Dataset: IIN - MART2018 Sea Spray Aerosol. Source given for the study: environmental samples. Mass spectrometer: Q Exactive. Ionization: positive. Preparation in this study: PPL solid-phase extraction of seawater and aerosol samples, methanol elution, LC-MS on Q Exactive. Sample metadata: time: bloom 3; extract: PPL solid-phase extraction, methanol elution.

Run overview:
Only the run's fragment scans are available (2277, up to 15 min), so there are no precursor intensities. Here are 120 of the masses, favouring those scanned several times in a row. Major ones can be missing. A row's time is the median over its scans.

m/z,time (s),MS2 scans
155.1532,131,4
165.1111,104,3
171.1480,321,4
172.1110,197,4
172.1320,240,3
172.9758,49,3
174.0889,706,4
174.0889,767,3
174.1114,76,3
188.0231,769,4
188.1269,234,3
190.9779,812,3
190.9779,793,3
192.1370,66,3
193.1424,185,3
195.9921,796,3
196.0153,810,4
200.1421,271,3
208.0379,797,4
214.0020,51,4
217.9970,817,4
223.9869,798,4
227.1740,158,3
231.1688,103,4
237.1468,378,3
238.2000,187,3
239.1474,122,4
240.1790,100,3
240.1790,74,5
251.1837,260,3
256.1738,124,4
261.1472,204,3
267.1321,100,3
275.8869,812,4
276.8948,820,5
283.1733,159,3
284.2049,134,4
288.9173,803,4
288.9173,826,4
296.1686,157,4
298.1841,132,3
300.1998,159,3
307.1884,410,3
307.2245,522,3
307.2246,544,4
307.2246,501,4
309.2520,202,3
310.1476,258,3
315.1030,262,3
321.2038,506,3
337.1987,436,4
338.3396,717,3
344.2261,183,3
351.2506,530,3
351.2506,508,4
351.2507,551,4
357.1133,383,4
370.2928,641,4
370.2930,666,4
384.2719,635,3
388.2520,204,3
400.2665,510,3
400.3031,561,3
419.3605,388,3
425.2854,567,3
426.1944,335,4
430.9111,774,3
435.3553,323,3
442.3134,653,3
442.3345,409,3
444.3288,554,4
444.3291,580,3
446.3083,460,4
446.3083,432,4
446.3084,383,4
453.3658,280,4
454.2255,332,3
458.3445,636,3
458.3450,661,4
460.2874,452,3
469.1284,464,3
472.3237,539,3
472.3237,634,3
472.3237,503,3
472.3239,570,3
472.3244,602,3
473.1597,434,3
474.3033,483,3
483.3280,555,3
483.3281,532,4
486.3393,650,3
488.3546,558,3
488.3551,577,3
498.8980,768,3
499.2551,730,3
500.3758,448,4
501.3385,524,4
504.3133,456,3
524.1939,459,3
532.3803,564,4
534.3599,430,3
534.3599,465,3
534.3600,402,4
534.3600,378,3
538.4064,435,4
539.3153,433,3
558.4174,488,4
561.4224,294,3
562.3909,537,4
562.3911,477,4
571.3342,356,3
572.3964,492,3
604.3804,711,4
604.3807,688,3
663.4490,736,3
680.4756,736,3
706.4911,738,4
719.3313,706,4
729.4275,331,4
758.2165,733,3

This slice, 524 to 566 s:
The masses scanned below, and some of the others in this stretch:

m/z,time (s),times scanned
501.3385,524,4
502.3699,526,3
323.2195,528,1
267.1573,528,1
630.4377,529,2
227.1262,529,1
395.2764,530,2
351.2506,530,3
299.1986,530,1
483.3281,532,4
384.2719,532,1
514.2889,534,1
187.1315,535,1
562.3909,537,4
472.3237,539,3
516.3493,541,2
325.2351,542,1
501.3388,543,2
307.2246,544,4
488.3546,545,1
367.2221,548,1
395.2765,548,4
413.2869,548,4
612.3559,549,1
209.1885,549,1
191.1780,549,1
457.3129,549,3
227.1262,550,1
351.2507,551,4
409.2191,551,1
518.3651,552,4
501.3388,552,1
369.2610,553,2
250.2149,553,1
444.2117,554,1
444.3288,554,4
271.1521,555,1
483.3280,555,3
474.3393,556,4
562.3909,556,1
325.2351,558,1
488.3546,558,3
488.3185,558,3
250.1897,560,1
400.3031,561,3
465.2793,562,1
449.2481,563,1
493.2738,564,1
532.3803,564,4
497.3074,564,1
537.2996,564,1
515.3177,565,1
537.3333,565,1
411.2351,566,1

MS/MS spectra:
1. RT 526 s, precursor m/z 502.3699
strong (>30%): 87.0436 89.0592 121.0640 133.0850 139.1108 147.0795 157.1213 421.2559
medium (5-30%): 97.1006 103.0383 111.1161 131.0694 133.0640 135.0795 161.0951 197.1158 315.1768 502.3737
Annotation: Likely formula C27H48O7 ([M+NH4]+, ion C27H52NO7+). A better scan would help confirm this.
Peak formulas, by exact mass:
m/z 87.0436 C4H7O2+
m/z 97.1006 C7H13+
m/z 103.0383 C4H7O3+
m/z 111.1161 C8H15+
m/z 121.0640 C8H9O+
m/z 131.0694 C6H11O3+
m/z 133.0640 C9H9O+
m/z 135.0795 C9H11O+
m/z 139.1108 C9H15O+
m/z 147.0795 C10H11O+
m/z 157.1213 C9H17O2+
m/z 161.0951 C11H13O+
m/z 197.1158 C11H17O3+
m/z 502.3737 C27H52NO7+ (precursor)

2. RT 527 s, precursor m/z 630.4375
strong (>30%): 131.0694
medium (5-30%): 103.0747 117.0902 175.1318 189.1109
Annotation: Likely formula C30H60O12 ([M+NH4]+, ion C30H64NO12+).
Peak formulas, by exact mass:
m/z 103.0747 C5H11O2+
m/z 117.0902 C6H13O2+
m/z 131.0694 C6H11O3+
m/z 175.1318 C9H19O3+
m/z 189.1109 C9H17O4+
Structure candidates for C30H60O12 [M+NH4]+, most likely first:
0.09 CC(O)COC(C)COC(C)COC(C)COC(C)COC(C)COC(C)COC(C)COC(C)COC(C)C(=O)O (in silico)
0.06 CC(O)COC(C)COC(C)COC(C)COC(C)COC(C)COC(C)COC(C)COC(C)COCCC(=O)O
0.85 not listed

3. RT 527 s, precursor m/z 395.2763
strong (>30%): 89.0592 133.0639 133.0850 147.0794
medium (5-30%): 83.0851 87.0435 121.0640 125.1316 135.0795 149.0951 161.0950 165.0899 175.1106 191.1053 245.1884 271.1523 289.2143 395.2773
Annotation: The ion is C23H39O5+.
Peak formulas, by exact mass:
m/z 83.0851 C6H11+
m/z 87.0435 C4H7O2+
m/z 121.0640 C8H9O+
m/z 125.1316 C9H17+
m/z 133.0639 C9H9O+
m/z 135.0795 C9H11O+
m/z 147.0794 C10H11O+
m/z 149.0951 C10H13O+
m/z 161.0950 C11H13O+
m/z 165.0899 C10H13O2+
m/z 175.1106 C12H15O+
m/z 191.1053 C12H15O2+
m/z 245.1884 C17H25O+
m/z 271.1523 C14H23O5+
m/z 289.2143 C19H29O2+
m/z 395.2773 C23H39O5+ (precursor)

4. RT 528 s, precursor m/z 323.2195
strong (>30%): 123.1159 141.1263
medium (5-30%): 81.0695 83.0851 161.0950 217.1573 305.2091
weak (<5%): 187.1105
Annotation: The ion is C19H31O4+. Likely class: Phenol ethers.
Peak formulas, by exact mass:
m/z 81.0695 C6H9+
m/z 83.0851 C6H11+
m/z 123.1159 C9H15+
m/z 141.1263 C9H17O+
m/z 161.0950 C11H13O+
m/z 217.1573 C15H21O+
m/z 305.2091 C19H29O3+ loss of H2O

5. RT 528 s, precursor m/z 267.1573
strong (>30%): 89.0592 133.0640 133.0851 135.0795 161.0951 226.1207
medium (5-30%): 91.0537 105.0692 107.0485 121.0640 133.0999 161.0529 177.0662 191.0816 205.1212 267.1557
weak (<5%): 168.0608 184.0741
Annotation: The ion is C15H23O4+.
Peak formulas, by exact mass:
m/z 91.0537 C7H7+
m/z 105.0692 C8H9+
m/z 107.0485 C7H7O+
m/z 121.0640 C8H9O+
m/z 133.0640 C9H9O+
m/z 133.0999 C10H13+
m/z 135.0795 C9H11O+
m/z 161.0951 C11H13O+
m/z 205.1212 C13H17O2+ loss of C2H6O2
m/z 267.1557 C15H23O4+ (precursor)

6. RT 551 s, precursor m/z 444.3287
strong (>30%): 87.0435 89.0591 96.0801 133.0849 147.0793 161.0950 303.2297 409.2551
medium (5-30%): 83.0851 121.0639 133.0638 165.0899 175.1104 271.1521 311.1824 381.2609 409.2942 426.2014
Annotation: The ion is C24H46NO6+. Likely class: Phenol ethers.
Peak formulas, by exact mass:
m/z 83.0851 C6H11+
m/z 87.0435 C4H7O2+
m/z 121.0639 C8H9O+
m/z 133.0638 C9H9O+
m/z 147.0793 C10H11O+
m/z 161.0950 C11H13O+
m/z 165.0899 C10H13O2+
m/z 175.1104 C12H15O+
m/z 271.1521 C14H23O5+
m/z 381.2609 C22H37O5+

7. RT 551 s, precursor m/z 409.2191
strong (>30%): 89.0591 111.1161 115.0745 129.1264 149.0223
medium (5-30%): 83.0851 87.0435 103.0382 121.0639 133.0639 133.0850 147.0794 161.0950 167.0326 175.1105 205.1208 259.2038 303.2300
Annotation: Likely formula C22H32O7 ([M+H]+, ion C22H33O7+).
Peak formulas, by exact mass:
m/z 83.0851 C6H11+
m/z 87.0435 C4H7O2+
m/z 89.0591 C4H9O2+
m/z 103.0382 C4H7O3+
m/z 111.1161 C8H15+
m/z 115.0745 C6H11O2+
m/z 121.0639 C8H9O+
m/z 129.1264 C8H17O+
m/z 133.0639 C9H9O+
m/z 133.0850 C6H13O3+
m/z 147.0794 C10H11O+
m/z 149.0223 C8H5O3+
m/z 161.0950 C11H13O+
m/z 167.0326 C8H7O4+
m/z 175.1105 C12H15O+
m/z 205.1208 C13H17O2+
m/z 259.2038 C18H27O+
m/z 303.2300 C20H31O2+

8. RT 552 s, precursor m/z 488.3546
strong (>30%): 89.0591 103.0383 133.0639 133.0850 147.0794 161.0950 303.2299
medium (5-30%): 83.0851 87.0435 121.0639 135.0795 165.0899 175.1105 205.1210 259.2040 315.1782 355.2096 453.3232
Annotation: Likely formula C26H46O7 ([M+NH4]+, ion C26H50NO7+). Likely class: Phenol ethers.
Peak formulas, by exact mass:
m/z 83.0851 C6H11+
m/z 87.0435 C4H7O2+
m/z 103.0383 C4H7O3+
m/z 121.0639 C8H9O+
m/z 133.0639 C9H9O+
m/z 135.0795 C9H11O+
m/z 147.0794 C10H11O+
m/z 161.0950 C11H13O+
m/z 165.0899 C10H13O2+
m/z 175.1105 C12H15O+
m/z 205.1210 C13H17O2+
m/z 259.2040 C18H27O+
m/z 315.1782 C16H27O6+

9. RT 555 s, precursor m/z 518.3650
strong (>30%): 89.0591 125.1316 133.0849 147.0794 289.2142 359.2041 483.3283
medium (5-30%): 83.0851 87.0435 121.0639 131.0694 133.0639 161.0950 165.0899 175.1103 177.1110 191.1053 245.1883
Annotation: Likely formula C27H48O8 ([M+NH4]+, ion C27H52NO8+).
Peak formulas, by exact mass:
m/z 83.0851 C6H11+
m/z 87.0435 C4H7O2+
m/z 121.0639 C8H9O+
m/z 125.1316 C9H17+
m/z 131.0694 C6H11O3+
m/z 133.0639 C9H9O+
m/z 147.0794 C10H11O+
m/z 161.0950 C11H13O+
m/z 165.0899 C10H13O2+
m/z 175.1103 C12H15O+
m/z 191.1053 C12H15O2+
m/z 245.1883 C17H25O+
m/z 359.2041 C18H31O7+
m/z 483.3283 C27H47O7+ loss of H2O + NH3

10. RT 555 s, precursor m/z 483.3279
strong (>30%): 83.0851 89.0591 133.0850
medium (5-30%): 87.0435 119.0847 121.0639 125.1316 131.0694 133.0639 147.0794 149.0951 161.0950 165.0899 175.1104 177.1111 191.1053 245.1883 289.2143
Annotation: Tentative composition C27H47O7+. This ion alone may not settle the call.
Peak formulas, by exact mass:
m/z 83.0851 C6H11+
m/z 87.0435 C4H7O2+
m/z 119.0847 C9H11+
m/z 121.0639 C8H9O+
m/z 125.1316 C9H17+
m/z 131.0694 C6H11O3+
m/z 133.0639 C9H9O+
m/z 147.0794 C10H11O+
m/z 149.0951 C10H13O+
m/z 161.0950 C11H13O+
m/z 165.0899 C10H13O2+
m/z 175.1104 C12H15O+
m/z 191.1053 C12H15O2+
m/z 245.1883 C17H25O+
m/z 289.2143 C19H29O2+

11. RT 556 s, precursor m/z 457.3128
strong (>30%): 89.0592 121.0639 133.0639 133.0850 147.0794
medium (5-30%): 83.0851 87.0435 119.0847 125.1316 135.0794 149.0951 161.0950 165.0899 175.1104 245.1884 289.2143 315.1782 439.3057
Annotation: Likely formula C25H44O7 ([M+H]+, ion C25H45O7+).
Peak formulas, by exact mass:
m/z 83.0851 C6H11+
m/z 87.0435 C4H7O2+
m/z 119.0847 C9H11+
m/z 121.0639 C8H9O+
m/z 125.1316 C9H17+
m/z 133.0639 C9H9O+
m/z 135.0794 C9H11O+
m/z 147.0794 C10H11O+
m/z 149.0951 C10H13O+
m/z 161.0950 C11H13O+
m/z 165.0899 C10H13O2+
m/z 175.1104 C12H15O+
m/z 245.1884 C17H25O+
m/z 315.1782 C16H27O6+

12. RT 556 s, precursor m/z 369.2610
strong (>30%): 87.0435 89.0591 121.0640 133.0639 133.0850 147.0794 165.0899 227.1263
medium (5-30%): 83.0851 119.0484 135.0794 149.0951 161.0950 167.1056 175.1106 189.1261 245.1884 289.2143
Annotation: Likely formula C21H36O5 ([M+H]+, ion C21H37O5+).
Peak formulas, by exact mass:
m/z 83.0851 C6H11+
m/z 87.0435 C4H7O2+
m/z 119.0484 C8H7O+
m/z 121.0640 C8H9O+
m/z 133.0639 C9H9O+
m/z 135.0794 C9H11O+
m/z 147.0794 C10H11O+
m/z 149.0951 C10H13O+
m/z 161.0950 C11H13O+
m/z 165.0899 C10H13O2+
m/z 167.1056 C10H15O2+
m/z 175.1106 C12H15O+
m/z 189.1261 C13H17O+
m/z 227.1263 C12H19O4+
m/z 289.2143 C19H29O2+

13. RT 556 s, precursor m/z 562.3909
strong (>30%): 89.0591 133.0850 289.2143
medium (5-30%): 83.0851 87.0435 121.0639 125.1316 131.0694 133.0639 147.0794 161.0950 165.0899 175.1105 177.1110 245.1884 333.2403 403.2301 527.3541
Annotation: Likely formula C29H52O9 ([M+NH4]+, ion C29H56NO9+).
Peak formulas, by exact mass:
m/z 83.0851 C6H11+
m/z 87.0435 C4H7O2+
m/z 89.0591 C4H9O2+
m/z 121.0639 C8H9O+
m/z 125.1316 C9H17+
m/z 131.0694 C6H11O3+
m/z 133.0639 C9H9O+
m/z 133.0850 C6H13O3+
m/z 147.0794 C10H11O+
m/z 161.0950 C11H13O+
m/z 165.0899 C10H13O2+
m/z 175.1105 C12H15O+
m/z 177.1110 C8H17O4+
m/z 245.1884 C17H25O+
m/z 289.2143 C19H29O2+
m/z 403.2301 C20H35O8+
m/z 527.3541 C29H51O8+ loss of H2O + NH3

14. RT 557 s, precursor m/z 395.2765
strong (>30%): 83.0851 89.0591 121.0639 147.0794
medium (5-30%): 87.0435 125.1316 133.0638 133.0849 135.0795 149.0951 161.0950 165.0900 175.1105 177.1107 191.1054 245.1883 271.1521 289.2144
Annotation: The ion is C23H39O5+.
Peak formulas, by exact mass:
m/z 83.0851 C6H11+
m/z 87.0435 C4H7O2+
m/z 121.0639 C8H9O+
m/z 125.1316 C9H17+
m/z 133.0638 C9H9O+
m/z 135.0795 C9H11O+
m/z 147.0794 C10H11O+
m/z 149.0951 C10H13O+
m/z 161.0950 C11H13O+
m/z 165.0900 C10H13O2+
m/z 175.1105 C12H15O+
m/z 191.1054 C12H15O2+
m/z 245.1883 C17H25O+
m/z 271.1521 C14H23O5+
m/z 289.2144 C19H29O2+

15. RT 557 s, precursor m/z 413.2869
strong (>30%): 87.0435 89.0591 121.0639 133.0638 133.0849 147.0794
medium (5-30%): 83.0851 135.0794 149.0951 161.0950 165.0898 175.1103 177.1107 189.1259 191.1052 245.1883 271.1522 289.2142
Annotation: Likely formula C23H40O6 ([M+H]+, ion C23H41O6+).
Peak formulas, by exact mass:
m/z 83.0851 C6H11+
m/z 87.0435 C4H7O2+
m/z 121.0639 C8H9O+
m/z 133.0638 C9H9O+
m/z 135.0794 C9H11O+
m/z 147.0794 C10H11O+
m/z 149.0951 C10H13O+
m/z 161.0950 C11H13O+
m/z 165.0898 C10H13O2+
m/z 175.1103 C12H15O+
m/z 189.1259 C13H17O+
m/z 191.1052 C12H15O2+
m/z 271.1522 C14H23O5+

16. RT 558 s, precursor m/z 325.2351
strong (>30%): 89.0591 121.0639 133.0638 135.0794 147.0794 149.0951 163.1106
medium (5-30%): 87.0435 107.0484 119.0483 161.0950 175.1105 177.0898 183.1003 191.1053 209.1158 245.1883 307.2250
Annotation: Likely formula C19H32O4 ([M+H]+, ion C19H33O4+).
Peak formulas, by exact mass:
m/z 87.0435 C4H7O2+
m/z 107.0484 C7H7O+
m/z 119.0483 C8H7O+
m/z 121.0639 C8H9O+
m/z 133.0638 C9H9O+
m/z 135.0794 C9H11O+
m/z 147.0794 C10H11O+
m/z 149.0951 C10H13O+
m/z 161.0950 C11H13O+
m/z 163.1106 C11H15O+
m/z 175.1105 C12H15O+
m/z 177.0898 C11H13O2+
m/z 183.1003 C10H15O3+
m/z 209.1158 C12H17O3+
m/z 245.1883 C17H25O+
m/z 307.2250 C19H31O3+ loss of H2O

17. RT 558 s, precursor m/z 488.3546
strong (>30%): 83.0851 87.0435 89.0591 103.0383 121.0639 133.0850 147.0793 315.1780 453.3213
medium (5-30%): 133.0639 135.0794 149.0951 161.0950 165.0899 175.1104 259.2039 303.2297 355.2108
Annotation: Likely formula C26H46O7 ([M+NH4]+, ion C26H50NO7+). Likely class: Phenol ethers.
Peak formulas, by exact mass:
m/z 83.0851 C6H11+
m/z 87.0435 C4H7O2+
m/z 103.0383 C4H7O3+
m/z 121.0639 C8H9O+
m/z 133.0639 C9H9O+
m/z 135.0794 C9H11O+
m/z 147.0793 C10H11O+
m/z 149.0951 C10H13O+
m/z 161.0950 C11H13O+
m/z 165.0899 C10H13O2+
m/z 175.1104 C12H15O+
m/z 259.2039 C18H27O+
m/z 315.1780 C16H27O6+

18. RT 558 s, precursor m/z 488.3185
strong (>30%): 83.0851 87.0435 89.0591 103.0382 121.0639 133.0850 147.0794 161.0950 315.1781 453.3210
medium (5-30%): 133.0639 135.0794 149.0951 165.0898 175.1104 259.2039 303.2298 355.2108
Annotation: Likely formula C25H42O8 ([M+NH4]+, ion C25H46NO8+).
Peak formulas, by exact mass:
m/z 83.0851 C6H11+
m/z 87.0435 C4H7O2+
m/z 89.0591 C4H9O2+
m/z 103.0382 C4H7O3+
m/z 121.0639 C8H9O+
m/z 133.0639 C9H9O+
m/z 133.0850 C6H13O3+
m/z 135.0794 C9H11O+
m/z 147.0794 C10H11O+
m/z 149.0951 C10H13O+
m/z 161.0950 C11H13O+
m/z 165.0898 C10H13O2+
m/z 175.1104 C12H15O+
m/z 259.2039 C18H27O+
m/z 315.1781 C16H27O6+
m/z 355.2108 C22H29NO3+•

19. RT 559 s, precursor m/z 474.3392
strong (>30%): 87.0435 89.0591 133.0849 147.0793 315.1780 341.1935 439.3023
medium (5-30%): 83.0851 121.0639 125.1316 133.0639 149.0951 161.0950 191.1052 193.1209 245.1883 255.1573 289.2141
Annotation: Likely formula C25H44O7 ([M+NH4]+, ion C25H48NO7+). Likely class: Benzene and substituted derivatives.
Peak formulas, by exact mass:
m/z 83.0851 C6H11+
m/z 87.0435 C4H7O2+
m/z 121.0639 C8H9O+
m/z 125.1316 C9H17+
m/z 133.0639 C9H9O+
m/z 147.0793 C10H11O+
m/z 149.0951 C10H13O+
m/z 161.0950 C11H13O+
m/z 191.1052 C12H15O2+
m/z 193.1209 C12H17O2+
m/z 245.1883 C17H25O+
m/z 255.1573 C14H23O4+
m/z 315.1780 C16H27O6+
m/z 439.3023 C25H43O6+ loss of H2O + NH3

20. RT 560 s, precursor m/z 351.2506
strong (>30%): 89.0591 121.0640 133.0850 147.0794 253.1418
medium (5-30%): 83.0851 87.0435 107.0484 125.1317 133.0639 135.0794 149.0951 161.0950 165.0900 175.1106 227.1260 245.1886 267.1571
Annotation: The ion is C21H35O4+.
Peak formulas, by exact mass:
m/z 83.0851 C6H11+
m/z 87.0435 C4H7O2+
m/z 107.0484 C7H7O+
m/z 121.0640 C8H9O+
m/z 125.1317 C9H17+
m/z 133.0639 C9H9O+
m/z 135.0794 C9H11O+
m/z 147.0794 C10H11O+
m/z 149.0951 C10H13O+
m/z 161.0950 C11H13O+
m/z 165.0900 C10H13O2+
m/z 175.1106 C12H15O+
m/z 227.1260 C12H19O4+
m/z 245.1886 C17H25O+
m/z 253.1418 C14H21O4+ loss of C7H14
m/z 267.1571 C15H23O4+ loss of C6H12

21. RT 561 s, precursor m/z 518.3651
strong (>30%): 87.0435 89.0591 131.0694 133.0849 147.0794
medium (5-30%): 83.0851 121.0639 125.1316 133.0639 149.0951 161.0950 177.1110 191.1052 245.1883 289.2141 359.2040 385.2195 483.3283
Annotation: Likely formula C27H48O8 ([M+NH4]+, ion C27H52NO8+).
Peak formulas, by exact mass:
m/z 83.0851 C6H11+
m/z 87.0435 C4H7O2+
m/z 121.0639 C8H9O+
m/z 125.1316 C9H17+
m/z 131.0694 C6H11O3+
m/z 133.0639 C9H9O+
m/z 147.0794 C10H11O+
m/z 149.0951 C10H13O+
m/z 161.0950 C11H13O+
m/z 191.1052 C12H15O2+
m/z 245.1883 C17H25O+
m/z 359.2040 C18H31O7+
m/z 483.3283 C27H47O7+ loss of H2O + NH3

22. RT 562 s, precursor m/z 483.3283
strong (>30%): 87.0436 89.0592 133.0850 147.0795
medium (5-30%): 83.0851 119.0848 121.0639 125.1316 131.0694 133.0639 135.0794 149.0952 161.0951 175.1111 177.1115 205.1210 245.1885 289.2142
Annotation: Tentative composition C27H47O7+. This ion alone may not settle the call.
Peak formulas, by exact mass:
m/z 83.0851 C6H11+
m/z 87.0436 C4H7O2+
m/z 119.0848 C9H11+
m/z 121.0639 C8H9O+
m/z 125.1316 C9H17+
m/z 131.0694 C6H11O3+
m/z 133.0639 C9H9O+
m/z 135.0794 C9H11O+
m/z 147.0795 C10H11O+
m/z 149.0952 C10H13O+
m/z 161.0951 C11H13O+
m/z 175.1111 C12H15O+
m/z 205.1210 C13H17O2+
m/z 245.1885 C17H25O+
m/z 289.2142 C19H29O2+

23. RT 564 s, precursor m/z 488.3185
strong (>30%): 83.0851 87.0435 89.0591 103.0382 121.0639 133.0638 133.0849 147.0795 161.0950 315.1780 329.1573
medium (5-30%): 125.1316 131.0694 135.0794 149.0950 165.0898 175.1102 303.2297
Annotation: Likely formula C25H42O8 ([M+NH4]+, ion C25H46NO8+).
Peak formulas, by exact mass:
m/z 83.0851 C6H11+
m/z 87.0435 C4H7O2+
m/z 89.0591 C4H9O2+
m/z 103.0382 C4H7O3+
m/z 121.0639 C8H9O+
m/z 125.1316 C9H17+
m/z 131.0694 C6H11O3+
m/z 133.0638 C9H9O+
m/z 133.0849 C6H13O3+
m/z 135.0794 C9H11O+
m/z 147.0795 C10H11O+
m/z 149.0950 C10H13O+
m/z 161.0950 C11H13O+
m/z 165.0898 C10H13O2+
m/z 175.1102 C12H15O+
m/z 315.1780 C16H27O6+
m/z 329.1573 C16H25O7+

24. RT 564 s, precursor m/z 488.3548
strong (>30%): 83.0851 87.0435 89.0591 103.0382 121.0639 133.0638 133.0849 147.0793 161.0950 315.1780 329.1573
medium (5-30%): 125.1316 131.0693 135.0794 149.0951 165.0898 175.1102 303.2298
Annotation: Likely formula C26H46O7 ([M+NH4]+, ion C26H50NO7+). Likely class: Phenol ethers.
Peak formulas, by exact mass:
m/z 83.0851 C6H11+
m/z 87.0435 C4H7O2+
m/z 103.0382 C4H7O3+
m/z 121.0639 C8H9O+
m/z 125.1316 C9H17+
m/z 131.0693 C6H11O3+
m/z 133.0638 C9H9O+
m/z 135.0794 C9H11O+
m/z 147.0793 C10H11O+
m/z 149.0951 C10H13O+
m/z 161.0950 C11H13O+
m/z 165.0898 C10H13O2+
m/z 175.1102 C12H15O+
m/z 315.1780 C16H27O6+

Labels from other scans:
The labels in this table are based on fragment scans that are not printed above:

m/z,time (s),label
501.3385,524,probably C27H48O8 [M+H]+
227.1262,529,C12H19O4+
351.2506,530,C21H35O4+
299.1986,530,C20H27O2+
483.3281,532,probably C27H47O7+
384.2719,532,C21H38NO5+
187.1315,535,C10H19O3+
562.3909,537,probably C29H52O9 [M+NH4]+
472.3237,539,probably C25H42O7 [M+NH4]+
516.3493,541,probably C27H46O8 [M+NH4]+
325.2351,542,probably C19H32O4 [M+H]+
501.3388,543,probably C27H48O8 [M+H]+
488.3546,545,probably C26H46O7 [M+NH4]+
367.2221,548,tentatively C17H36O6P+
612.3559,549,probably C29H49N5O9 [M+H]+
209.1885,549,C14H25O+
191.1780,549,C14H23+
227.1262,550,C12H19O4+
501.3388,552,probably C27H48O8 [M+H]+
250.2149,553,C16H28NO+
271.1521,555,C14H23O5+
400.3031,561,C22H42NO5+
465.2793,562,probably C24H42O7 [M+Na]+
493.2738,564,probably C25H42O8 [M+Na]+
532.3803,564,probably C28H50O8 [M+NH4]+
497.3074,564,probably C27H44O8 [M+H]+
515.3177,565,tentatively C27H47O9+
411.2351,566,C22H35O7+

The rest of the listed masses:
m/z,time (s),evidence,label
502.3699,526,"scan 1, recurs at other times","probably C27H48O7 [M+NH4]+ (perhaps background, or a peak's tail)"
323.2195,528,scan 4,C19H31O4+
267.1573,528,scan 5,C15H23O4+
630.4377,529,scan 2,probably C30H60O12 [M+NH4]+
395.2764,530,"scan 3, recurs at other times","C23H39O5+ (perhaps background, or a peak's tail)"
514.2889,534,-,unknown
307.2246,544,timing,probably [M+H-H2O]+ of the molecule that gives 325.2351 (C19H32O4)
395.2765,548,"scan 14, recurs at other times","C23H39O5+ (perhaps background, or a peak's tail)"
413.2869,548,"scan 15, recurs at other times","probably C23H40O6 [M+H]+ (perhaps background, or a peak's tail)"
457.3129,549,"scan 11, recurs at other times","probably C25H44O7 [M+H]+ (perhaps background, or a peak's tail)"
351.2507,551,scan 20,C21H35O4+
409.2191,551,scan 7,probably C22H32O7 [M+H]+
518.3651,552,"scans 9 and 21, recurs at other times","probably C27H48O8 [M+NH4]+ (perhaps background, or a peak's tail)"
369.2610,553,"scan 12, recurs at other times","probably C21H36O5 [M+H]+ (perhaps background, or a peak's tail)"
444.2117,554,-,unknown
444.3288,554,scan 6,C24H46NO6+
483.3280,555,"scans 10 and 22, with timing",probably [M+H-H2O]+ of the molecule that gives 501.3388 (C27H48O8)
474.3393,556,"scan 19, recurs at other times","probably C25H44O7 [M+NH4]+ (perhaps background, or a peak's tail)"
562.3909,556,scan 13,probably C29H52O9 [M+NH4]+
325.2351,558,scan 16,probably C19H32O4 [M+H]+
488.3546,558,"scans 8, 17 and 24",probably C26H46O7 [M+NH4]+
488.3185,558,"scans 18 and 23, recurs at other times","probably C25H42O8 [M+NH4]+ (perhaps background, or a peak's tail)"
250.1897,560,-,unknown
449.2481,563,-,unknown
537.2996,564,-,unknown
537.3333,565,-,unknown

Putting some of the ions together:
- At 542 s, 2 masses probably come from one molecule, C19H32O4: 325.2351 [M+H]+ and 307.2246 [M+H-H2O]+.
- At 552 s, 2 masses probably come from one molecule, C27H48O8: 501.3388 [M+H]+ and 483.3280 [M+H-H2O]+.